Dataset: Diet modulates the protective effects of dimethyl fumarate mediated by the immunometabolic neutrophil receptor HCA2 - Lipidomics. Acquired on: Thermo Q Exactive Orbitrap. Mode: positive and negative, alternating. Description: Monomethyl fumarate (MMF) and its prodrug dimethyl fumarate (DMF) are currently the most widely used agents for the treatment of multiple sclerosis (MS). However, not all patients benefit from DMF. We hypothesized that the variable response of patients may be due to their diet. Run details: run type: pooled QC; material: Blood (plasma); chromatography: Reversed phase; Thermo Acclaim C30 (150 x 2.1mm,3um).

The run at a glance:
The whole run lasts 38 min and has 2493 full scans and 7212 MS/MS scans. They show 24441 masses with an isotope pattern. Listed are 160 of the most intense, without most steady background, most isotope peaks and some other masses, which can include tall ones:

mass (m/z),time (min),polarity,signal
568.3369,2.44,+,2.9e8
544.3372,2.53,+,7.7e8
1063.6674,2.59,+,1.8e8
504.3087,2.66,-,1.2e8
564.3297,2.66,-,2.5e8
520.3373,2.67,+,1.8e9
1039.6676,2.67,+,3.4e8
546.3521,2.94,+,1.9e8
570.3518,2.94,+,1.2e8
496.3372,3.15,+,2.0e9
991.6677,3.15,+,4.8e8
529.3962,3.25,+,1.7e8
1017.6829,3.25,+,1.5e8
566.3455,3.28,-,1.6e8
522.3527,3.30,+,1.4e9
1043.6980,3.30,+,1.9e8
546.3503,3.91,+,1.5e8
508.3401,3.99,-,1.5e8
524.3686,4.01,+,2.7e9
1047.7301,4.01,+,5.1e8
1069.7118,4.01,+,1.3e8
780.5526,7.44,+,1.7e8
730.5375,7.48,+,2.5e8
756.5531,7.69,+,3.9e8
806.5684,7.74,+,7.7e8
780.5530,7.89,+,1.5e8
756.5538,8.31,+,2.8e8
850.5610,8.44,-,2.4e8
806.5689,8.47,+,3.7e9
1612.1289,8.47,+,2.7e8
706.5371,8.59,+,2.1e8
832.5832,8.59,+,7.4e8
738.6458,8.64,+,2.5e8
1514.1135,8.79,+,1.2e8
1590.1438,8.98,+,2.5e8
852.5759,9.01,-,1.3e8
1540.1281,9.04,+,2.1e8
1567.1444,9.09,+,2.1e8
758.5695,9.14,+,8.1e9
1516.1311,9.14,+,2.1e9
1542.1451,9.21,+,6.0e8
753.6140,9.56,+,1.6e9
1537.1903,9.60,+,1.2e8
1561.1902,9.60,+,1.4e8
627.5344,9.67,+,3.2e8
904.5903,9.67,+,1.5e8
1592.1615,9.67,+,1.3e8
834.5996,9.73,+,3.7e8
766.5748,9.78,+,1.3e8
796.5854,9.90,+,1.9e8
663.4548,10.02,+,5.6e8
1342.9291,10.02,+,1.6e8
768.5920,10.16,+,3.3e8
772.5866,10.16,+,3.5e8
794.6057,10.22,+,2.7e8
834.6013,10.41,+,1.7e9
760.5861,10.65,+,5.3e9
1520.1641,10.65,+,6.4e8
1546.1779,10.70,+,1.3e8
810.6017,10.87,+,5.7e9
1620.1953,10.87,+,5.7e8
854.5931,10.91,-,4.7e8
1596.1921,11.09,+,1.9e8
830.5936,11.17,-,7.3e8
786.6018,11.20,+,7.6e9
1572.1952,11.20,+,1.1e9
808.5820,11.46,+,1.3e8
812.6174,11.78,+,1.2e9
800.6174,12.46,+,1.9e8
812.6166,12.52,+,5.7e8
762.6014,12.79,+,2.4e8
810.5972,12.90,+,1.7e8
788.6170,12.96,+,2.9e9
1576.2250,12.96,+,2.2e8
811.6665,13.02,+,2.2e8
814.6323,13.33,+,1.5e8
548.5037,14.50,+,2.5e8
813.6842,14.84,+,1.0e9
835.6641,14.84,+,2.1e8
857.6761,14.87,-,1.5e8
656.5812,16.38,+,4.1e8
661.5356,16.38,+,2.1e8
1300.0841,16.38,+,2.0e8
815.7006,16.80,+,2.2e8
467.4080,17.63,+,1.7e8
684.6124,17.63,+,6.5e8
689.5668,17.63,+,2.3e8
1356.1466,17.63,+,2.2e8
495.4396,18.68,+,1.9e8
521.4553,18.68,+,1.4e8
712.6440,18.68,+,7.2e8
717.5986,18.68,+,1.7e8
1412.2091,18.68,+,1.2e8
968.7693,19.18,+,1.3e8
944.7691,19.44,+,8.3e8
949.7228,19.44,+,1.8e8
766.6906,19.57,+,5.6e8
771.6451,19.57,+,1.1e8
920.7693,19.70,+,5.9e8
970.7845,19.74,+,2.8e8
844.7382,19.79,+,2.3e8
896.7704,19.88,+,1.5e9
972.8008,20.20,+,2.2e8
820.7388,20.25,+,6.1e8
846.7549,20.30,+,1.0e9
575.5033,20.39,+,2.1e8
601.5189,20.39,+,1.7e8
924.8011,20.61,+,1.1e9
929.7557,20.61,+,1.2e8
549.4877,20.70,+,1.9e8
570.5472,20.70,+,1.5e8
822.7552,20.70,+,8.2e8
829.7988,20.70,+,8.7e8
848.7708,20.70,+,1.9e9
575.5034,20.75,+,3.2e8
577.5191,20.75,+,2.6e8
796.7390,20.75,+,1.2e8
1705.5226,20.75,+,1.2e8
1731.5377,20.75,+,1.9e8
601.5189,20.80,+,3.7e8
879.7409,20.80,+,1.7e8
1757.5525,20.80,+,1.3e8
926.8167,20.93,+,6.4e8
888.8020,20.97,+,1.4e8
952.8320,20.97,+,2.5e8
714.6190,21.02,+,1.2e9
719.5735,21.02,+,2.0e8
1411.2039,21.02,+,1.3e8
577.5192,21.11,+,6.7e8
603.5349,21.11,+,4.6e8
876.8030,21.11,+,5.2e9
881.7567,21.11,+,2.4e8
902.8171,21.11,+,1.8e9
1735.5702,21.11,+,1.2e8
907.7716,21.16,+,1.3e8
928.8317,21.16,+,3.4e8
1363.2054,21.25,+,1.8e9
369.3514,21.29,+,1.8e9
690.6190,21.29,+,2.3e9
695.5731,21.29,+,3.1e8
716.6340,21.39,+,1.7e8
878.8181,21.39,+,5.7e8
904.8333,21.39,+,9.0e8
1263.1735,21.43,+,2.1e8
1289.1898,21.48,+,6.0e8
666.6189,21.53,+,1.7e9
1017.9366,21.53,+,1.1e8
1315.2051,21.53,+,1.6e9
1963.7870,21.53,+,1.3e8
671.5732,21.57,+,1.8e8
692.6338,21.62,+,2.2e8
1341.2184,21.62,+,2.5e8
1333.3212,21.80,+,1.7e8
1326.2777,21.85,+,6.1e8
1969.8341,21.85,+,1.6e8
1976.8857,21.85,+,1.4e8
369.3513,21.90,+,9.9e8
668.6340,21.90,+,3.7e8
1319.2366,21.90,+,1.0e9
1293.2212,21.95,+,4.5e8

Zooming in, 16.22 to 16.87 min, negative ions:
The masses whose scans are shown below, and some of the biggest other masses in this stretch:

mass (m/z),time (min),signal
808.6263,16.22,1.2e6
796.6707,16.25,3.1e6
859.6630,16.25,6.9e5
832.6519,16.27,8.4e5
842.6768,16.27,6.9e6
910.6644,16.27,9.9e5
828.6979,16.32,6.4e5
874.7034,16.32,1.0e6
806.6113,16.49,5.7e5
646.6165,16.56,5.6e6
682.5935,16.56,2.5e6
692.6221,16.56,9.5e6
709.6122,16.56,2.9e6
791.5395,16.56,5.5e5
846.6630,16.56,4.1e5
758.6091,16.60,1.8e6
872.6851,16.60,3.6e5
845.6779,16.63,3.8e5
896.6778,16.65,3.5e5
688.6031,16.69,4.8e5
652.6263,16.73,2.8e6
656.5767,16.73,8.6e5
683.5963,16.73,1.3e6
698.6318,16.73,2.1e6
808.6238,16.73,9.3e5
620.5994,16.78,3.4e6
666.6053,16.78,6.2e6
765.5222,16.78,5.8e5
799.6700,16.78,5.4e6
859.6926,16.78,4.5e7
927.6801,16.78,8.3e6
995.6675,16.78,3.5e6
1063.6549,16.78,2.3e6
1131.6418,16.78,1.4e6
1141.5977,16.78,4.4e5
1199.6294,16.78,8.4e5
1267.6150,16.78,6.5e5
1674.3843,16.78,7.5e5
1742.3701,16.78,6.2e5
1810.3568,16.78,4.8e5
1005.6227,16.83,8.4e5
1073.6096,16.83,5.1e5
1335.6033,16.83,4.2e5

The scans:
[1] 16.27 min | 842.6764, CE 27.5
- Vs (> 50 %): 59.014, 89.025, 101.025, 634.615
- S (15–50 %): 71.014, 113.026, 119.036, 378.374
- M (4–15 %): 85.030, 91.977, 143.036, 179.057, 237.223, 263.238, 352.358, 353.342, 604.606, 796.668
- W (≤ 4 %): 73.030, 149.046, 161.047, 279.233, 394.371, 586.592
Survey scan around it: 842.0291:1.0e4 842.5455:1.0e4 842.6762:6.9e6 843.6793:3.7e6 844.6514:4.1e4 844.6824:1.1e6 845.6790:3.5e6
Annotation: Ion formula C48H92NO10-; adduct and structure open. Estimated probability 1.00.
Peak formulas, by exact mass:
- 59.014: C2H3O2-
- 71.014: C3H3O2-
- 85.030: C4H5O2-
- 89.025: C3H5O3-
- 101.025: C4H5O3-
- 113.026: C5H5O3-
- 119.036: C4H7O4-
- 143.036: C6H7O4-
- 179.057: C6H11O6-
- 237.223: C16H29O-
- 263.238: C18H31O-
- 352.358: C23H46NO-
- 353.342: C23H45O2-
- 378.374: C25H48NO-
- 604.606: C40H78NO2-
- 634.615: C41H80NO3-
- 796.668: C47H90NO8- (CH2O2 lost)

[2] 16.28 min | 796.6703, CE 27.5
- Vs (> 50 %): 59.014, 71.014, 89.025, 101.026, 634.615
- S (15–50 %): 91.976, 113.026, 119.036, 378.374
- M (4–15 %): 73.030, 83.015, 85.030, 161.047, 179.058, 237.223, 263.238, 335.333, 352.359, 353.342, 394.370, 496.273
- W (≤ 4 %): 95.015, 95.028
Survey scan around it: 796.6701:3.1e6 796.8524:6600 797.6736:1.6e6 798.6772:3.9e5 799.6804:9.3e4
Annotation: Comes out with scan 1, and together they fit one molecule, C47H91NO8, as [M+HCOO]- there and [M-H]- here. So this ion is probably C47H90NO8-.
Peak formulas, by exact mass:
- 59.014: C2H3O2-
- 71.014: C3H3O2-
- 73.030: C3H5O2-
- 83.015: C4H3O2-
- 85.030: C4H5O2-
- 89.025: C3H5O3-
- 101.026: C4H5O3-
- 113.026: C5H5O3-
- 119.036: C4H7O4-
- 161.047: C6H9O5-
- 237.223: C16H29O-
- 263.238: C18H31O-
- 335.333: C23H43O-
- 352.359: C23H46NO-
- 353.342: C23H45O2-
- 378.374: C25H48NO-
- 394.370: C25H48NO2-
- 634.615: C41H80NO3- (C6H10O5 lost)

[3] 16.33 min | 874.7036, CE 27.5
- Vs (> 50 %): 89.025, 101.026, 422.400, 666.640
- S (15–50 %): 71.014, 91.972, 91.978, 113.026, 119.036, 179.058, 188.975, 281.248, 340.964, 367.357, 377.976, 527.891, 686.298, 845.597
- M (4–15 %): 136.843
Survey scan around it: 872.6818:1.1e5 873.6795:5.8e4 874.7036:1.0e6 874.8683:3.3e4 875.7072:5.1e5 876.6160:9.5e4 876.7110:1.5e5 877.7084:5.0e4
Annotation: By mass alone: 101.026 C4H5O3-, 89.025 C3H5O3-, 71.014 C3H3O2-. Often a marker: 89.025 (lactate); isomers are possible. No confident formula. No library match.

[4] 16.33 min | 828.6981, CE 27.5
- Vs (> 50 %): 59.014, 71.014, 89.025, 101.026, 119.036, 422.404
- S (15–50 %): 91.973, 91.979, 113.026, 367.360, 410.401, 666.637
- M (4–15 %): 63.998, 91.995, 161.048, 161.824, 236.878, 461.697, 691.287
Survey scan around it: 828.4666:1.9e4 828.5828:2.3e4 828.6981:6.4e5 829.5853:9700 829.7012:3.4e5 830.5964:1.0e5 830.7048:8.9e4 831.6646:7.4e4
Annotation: By mass alone: 113.026 C5H5O3-, 101.026 C4H5O3-, 89.025 C3H5O3-, 71.014 C3H3O2-, 59.014 C2H3O2-. Often a marker: 113.026 (hexuronic acid or hexose fragment), 89.025 (lactate); isomers are possible. No confident formula. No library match.

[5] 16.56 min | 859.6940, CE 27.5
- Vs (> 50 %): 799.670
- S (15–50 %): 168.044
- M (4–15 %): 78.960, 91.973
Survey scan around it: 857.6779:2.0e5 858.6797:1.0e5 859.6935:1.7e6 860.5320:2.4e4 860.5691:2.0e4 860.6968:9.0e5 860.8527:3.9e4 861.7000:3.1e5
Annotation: Fragments are those of a sphingomyelin. Mass fits SM 42:1;O2, C47H95N2O6P, as [M+HCOO]-. Sum composition; the individual chains are not resolved.
Peak formulas, by exact mass:
- 78.960: O3P-
- 168.044: C4H11NO4P-
- 799.670: C46H92N2O6P- (C2H4O2 lost)

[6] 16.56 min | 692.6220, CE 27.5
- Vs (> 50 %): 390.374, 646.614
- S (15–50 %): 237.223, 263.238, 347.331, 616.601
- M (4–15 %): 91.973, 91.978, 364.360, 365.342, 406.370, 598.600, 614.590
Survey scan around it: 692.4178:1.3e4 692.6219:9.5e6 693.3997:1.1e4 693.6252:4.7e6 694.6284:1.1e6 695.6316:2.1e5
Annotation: Ion formula C43H82NO5-; adduct and structure open. Estimated probability 1.00.
Peak formulas, by exact mass:
- 237.223: C16H29O-
- 263.238: C18H31O-
- 364.360: C24H46NO-
- 365.342: C24H45O2-
- 390.374: C26H48NO-
- 406.370: C26H48NO2-
- 598.600: C41H76NO- (C2H6O4 lost)
- 614.590: C41H76NO2- (C2H6O3 lost)
- 646.614: C42H80NO3- (CH2O2 lost)

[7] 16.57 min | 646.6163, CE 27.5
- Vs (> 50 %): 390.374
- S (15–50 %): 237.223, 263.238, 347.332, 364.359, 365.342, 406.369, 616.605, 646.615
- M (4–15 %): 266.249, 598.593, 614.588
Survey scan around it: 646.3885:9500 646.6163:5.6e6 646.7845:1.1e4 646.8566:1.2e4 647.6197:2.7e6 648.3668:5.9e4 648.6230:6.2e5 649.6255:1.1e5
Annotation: Comes out with scan 6, and together they fit one molecule, C42H81NO3, as [M+HCOO]- there and [M-H]- here. So this ion is probably C42H80NO3-.
Peak formulas, by exact mass:
- 237.223: C16H29O-
- 263.238: C18H31O-
- 266.249: C17H32NO-
- 347.332: C24H43O-
- 364.359: C24H46NO-
- 365.342: C24H45O2-
- 390.374: C26H48NO-
- 406.369: C26H48NO2-
- 598.593: C41H76NO- (CH4O2 lost)
- 614.588: C41H76NO2- (CH4O lost)
- 616.605: C41H78NO2- (CH2O lost)
- 646.615: C42H80NO3- (precursor)

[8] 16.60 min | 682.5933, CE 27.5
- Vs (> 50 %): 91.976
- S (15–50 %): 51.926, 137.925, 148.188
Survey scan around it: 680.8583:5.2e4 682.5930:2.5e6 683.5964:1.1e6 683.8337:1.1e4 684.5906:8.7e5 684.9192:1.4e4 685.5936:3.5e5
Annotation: Appears at about the same time as scan 6, and the two masses fit one molecule, C42H81NO3, as [M+HCOO]- there and [M+Cl]- here. Going by this scan only: Reads as inorganic or metal-containing ion. Estimated probability 0.65.

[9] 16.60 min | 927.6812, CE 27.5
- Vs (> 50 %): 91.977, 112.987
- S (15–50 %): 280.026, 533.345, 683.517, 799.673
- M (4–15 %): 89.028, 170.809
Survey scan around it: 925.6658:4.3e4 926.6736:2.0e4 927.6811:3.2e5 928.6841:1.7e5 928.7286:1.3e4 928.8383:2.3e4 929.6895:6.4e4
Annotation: Appears at about the same time as scan 5, and together they fit one molecule, C47H95N2O6P, as [M+HCOO]- there and [M+HCOO+HCOONa]- here. The ion is then C49H97N2NaO10P-.
Peak formulas, by exact mass:
- 112.987: C2H2NaO4-

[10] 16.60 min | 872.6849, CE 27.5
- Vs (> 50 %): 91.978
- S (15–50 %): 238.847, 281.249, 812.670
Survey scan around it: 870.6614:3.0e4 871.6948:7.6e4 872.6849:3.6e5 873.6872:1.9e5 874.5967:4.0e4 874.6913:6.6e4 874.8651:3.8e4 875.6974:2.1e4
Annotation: Tentative composition C49H94NO11-. A better scan would help confirm this. Much of the strong signal is not assigned to this ion.

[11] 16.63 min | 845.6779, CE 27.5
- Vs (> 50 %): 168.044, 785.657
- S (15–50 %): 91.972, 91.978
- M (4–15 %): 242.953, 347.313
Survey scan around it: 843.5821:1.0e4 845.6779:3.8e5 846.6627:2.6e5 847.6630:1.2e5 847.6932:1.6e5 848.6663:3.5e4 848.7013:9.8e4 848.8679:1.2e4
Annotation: [M+HCOO]- of SM 41:1;O2, C46H93N2O6P (rule-based lipid annotation).
Peak formulas, by exact mass:
- 168.044: C4H11NO4P-
- 785.657: C45H90N2O6P- (C2H4O2 lost)

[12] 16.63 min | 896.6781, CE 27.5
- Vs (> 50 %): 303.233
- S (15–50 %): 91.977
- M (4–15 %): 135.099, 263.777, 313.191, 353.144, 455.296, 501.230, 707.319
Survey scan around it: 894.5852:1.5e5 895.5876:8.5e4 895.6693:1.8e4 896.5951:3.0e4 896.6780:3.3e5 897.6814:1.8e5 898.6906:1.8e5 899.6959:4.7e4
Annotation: A weak lead: PC O-42:4, C50H94NO7P, [M+HCOO]-. A better scan would help confirm this. Estimated probability 0.67.
Peak formulas, by exact mass:
- 303.233: C20H31O2-
- 313.191: C16H27NO5-•
- 501.230: C24H38O9P-

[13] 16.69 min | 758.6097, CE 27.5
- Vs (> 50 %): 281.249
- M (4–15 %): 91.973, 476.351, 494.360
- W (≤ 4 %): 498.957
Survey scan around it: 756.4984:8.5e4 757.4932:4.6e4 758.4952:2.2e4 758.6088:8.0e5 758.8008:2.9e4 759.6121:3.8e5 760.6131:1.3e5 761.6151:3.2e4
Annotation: Ion C43H85NO7P-, likely [M-H]- of C43H86NO7P; structure open. Estimated probability 0.99. Class: Glycerophospholipids.
Peak formulas, by exact mass:
- 281.249: C18H33O2-
- 476.351: C25H51NO5P-
- 494.360: C25H53NO6P-

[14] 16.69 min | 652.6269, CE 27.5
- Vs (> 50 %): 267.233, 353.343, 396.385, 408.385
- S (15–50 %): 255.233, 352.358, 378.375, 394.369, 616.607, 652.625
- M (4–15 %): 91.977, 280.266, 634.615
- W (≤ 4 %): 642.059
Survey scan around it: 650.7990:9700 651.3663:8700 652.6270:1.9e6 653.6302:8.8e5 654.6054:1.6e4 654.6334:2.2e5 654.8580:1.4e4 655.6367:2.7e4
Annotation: Ion formula C41H82NO4-; adduct and structure open. Estimated probability 0.98.
Peak formulas, by exact mass:
- 255.233: C16H31O2-
- 267.233: C17H31O2-
- 280.266: C18H34NO-
- 352.358: C23H46NO-
- 353.343: C23H45O2-
- 378.375: C25H48NO-
- 394.369: C25H48NO2-
- 396.385: C25H50NO2-
- 408.385: C26H50NO2-
- 616.607: C41H78NO2- (2 H2O lost)
- 634.615: C41H80NO3- (H2O lost)
- 652.625: C41H82NO4- (precursor)

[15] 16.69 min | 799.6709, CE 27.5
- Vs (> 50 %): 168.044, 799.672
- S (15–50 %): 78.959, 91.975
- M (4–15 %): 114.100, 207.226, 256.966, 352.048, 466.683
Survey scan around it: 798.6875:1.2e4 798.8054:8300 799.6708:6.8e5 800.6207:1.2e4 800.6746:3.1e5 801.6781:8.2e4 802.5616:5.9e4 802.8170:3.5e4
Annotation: Elutes with scan 5, whose fragments include this mass, so it may be a piece formed before the scan. Going by this scan only: Ion C46H92N2O6P-, likely [M-H]- of C46H93N2O6P; structure open. Estimated probability 0.83.
Peak formulas, by exact mass:
- 78.959: O3P-
- 168.044: C4H11NO4P-
- 799.672: C46H92N2O6P- (precursor)

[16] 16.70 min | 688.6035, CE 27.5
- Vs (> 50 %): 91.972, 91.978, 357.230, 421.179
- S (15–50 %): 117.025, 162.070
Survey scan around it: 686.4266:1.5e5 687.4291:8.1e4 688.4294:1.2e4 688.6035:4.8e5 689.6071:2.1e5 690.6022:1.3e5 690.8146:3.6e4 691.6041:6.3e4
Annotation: Elutes with scan 14, and the two masses fit one molecule, C41H83NO4, as [M-H]- there and [M+Cl]- here. That would make the ion C41H83ClNO4-.

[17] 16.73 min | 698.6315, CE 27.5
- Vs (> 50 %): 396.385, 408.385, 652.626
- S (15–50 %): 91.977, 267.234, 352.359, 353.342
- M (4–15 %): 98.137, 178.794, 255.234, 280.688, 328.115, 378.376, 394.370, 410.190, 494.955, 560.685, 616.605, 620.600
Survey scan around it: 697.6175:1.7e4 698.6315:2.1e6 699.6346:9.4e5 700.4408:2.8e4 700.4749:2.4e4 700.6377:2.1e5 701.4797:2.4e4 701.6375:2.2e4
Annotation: Comes out with scan 14, and the two masses fit one molecule, C41H83NO4, as [M-H]- there and [M+HCOO]- here. The ion is then C42H84NO6-.
Peak formulas, by exact mass:
- 255.234: C16H31O2-
- 267.234: C17H31O2-
- 352.359: C23H46NO-
- 353.342: C23H45O2-
- 378.376: C25H48NO-
- 394.370: C25H48NO2-
- 396.385: C25H50NO2-
- 408.385: C26H50NO2-
- 616.605: C41H78NO2-
- 620.600: C40H78NO3- (C2H6O3 lost)
- 652.626: C41H82NO4- (CH2O2 lost)

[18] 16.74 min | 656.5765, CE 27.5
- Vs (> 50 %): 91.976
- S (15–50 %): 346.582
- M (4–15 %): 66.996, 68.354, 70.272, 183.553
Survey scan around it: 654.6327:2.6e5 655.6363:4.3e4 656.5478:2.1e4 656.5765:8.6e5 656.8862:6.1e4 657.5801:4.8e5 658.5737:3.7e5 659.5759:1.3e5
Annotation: Ion formula C40H79ClNO3-; adduct and structure open. Another ion of the same compound would help confirm this. Much of the strong signal is not assigned to this ion.

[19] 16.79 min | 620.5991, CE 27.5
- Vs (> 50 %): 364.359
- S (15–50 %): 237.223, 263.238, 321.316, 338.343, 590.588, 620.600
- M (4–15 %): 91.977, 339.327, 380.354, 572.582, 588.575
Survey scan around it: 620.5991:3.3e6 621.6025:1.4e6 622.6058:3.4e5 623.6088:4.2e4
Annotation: Comes out with scan 18, and together they fit one molecule, C40H79NO3, as [M+Cl]- there and [M-H]- here. Tentative: Cer 40:1;O2 (C40H79NO3, [M-H]-).
Peak formulas, by exact mass:
- 237.223: C16H29O-
- 263.238: C18H31O-
- 321.316: C22H41O-
- 338.343: C22H44NO-
- 339.327: C22H43O2-
- 364.359: C24H46NO-
- 380.354: C24H46NO2-
- 572.582: C39H74NO- (CH4O2 lost)
- 588.575: C39H74NO2- (CH4O lost)
- 590.588: C39H76NO2- (CH2O lost)
- 620.600: C40H78NO3- (precursor)

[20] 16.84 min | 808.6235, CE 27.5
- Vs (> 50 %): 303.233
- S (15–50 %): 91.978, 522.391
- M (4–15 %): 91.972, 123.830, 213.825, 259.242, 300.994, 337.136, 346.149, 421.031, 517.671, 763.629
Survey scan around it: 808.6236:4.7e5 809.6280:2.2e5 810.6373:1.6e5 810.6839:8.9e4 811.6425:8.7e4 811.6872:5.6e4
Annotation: Ion C47H87NO7P-, likely [M-H]- of C47H88NO7P; structure open. Estimated probability 0.89.
Peak formulas, by exact mass:
- 303.233: C20H31O2-

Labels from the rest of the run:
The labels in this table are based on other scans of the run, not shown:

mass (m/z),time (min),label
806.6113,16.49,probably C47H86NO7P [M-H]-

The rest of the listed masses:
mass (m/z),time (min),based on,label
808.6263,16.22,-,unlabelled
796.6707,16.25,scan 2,probably C47H91NO8 [M-H]-
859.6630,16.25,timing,probably [M+NO3]- of the molecule that gives 796.6707 (C47H91NO8)
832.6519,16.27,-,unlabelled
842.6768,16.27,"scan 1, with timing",probably [M+HCOO]- of the molecule that gives 796.6707 (C47H91NO8)
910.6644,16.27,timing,probably [M+CF3COO]- of the molecule that gives 796.6707 (C47H91NO8)
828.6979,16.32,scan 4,unlabelled
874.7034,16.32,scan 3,unlabelled
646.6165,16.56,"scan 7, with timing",probably [M-H]- of the molecule that gives 692.6221 (C42H81NO3)
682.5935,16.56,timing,probably [M+Cl]- of the molecule that gives 692.6221 (C42H81NO3)
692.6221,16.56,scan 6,"C43H82NO5-, which with 646.6165, 682.5935 and 709.6122 fits [M+HCOO]- of C42H81NO3"
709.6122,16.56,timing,probably [M+NO3]- of the molecule that gives 692.6221 (C42H81NO3)
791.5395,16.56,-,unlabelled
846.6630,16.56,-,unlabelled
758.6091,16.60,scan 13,probably C43H86NO7P [M-H]-
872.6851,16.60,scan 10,tentatively C49H94NO11- (the spectrum may be mixed)
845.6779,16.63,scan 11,"SM 41:1;O2, C46H93N2O6P [M+HCOO]-"
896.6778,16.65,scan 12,"tentatively PC O-42:4, C50H94NO7P [M+HCOO]-"
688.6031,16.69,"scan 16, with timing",probably [M+Cl]- of the molecule that gives 652.6263 (C41H83NO4)
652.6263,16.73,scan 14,"C41H82NO4-, which with 698.6318 and 688.6031 fits [M-H]- of C41H83NO4"
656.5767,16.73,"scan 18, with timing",probably [M+Cl]- of the molecule that gives 620.5994 (tentatively Cer 40:1;O2 or an isomer)
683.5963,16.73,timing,probably [M+NO3]- of the molecule that gives 620.5994 (tentatively Cer 40:1;O2 or an isomer)
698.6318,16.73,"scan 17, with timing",probably [M+HCOO]- of the molecule that gives 652.6263 (C41H83NO4)
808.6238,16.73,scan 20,probably C47H88NO7P [M-H]-
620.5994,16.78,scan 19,"tentatively Cer 40:1;O2 or an isomer, C40H79NO3 [M-H]-"
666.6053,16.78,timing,probably [M+HCOO]- of the molecule that gives 620.5994 (tentatively Cer 40:1;O2 or an isomer)
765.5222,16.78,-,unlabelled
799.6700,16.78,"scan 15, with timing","C46H92N2O6P-, probably an in-source fragment of the molecule that gives 859.6926 (SM 42:1;O2)"
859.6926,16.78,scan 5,"SM 42:1;O2, C47H95N2O6P [M+HCOO]-"
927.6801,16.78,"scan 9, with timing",probably [M+HCOO+HCOONa]- of the molecule that gives 859.6926 (SM 42:1;O2)
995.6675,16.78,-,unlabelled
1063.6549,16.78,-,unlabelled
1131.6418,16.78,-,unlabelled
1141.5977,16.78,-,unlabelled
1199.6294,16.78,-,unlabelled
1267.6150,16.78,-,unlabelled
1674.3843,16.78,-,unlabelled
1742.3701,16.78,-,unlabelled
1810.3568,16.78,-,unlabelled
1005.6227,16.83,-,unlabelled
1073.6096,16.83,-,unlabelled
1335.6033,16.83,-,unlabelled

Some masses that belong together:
- At 16.25 min, 4 masses probably come from one molecule, C47H91NO8: 796.6707 [M-H]-, 842.6768 [M+HCOO]-, 859.6630 [M+NO3]- and 910.6644 [M+CF3COO]-.
- At 16.56 min, 4 masses probably come from one molecule, C42H81NO3: 692.6221 [M+HCOO]-, 646.6165 [M-H]-, 682.5935 [M+Cl]- and 709.6122 [M+NO3]-.
- At 16.73 min, 3 masses probably come from one molecule, C41H83NO4: 652.6263 [M-H]-, 698.6318 [M+HCOO]- and 688.6031 [M+Cl]-.
- At 16.78 min, 3 masses probably come from one molecule, SM 42:1;O2 (C47H95N2O6P): 859.6926 [M+HCOO]-, 927.6801 [M+HCOO+HCOONa]- and 799.6700 fragment.
- At 16.78 min, 4 masses probably come from one molecule, tentatively Cer 40:1;O2 or an isomer (C40H79NO3): 620.5994 [M-H]-, 666.6053 [M+HCOO]-, 656.5767 [M+Cl]- and 683.5963 [M+NO3]-.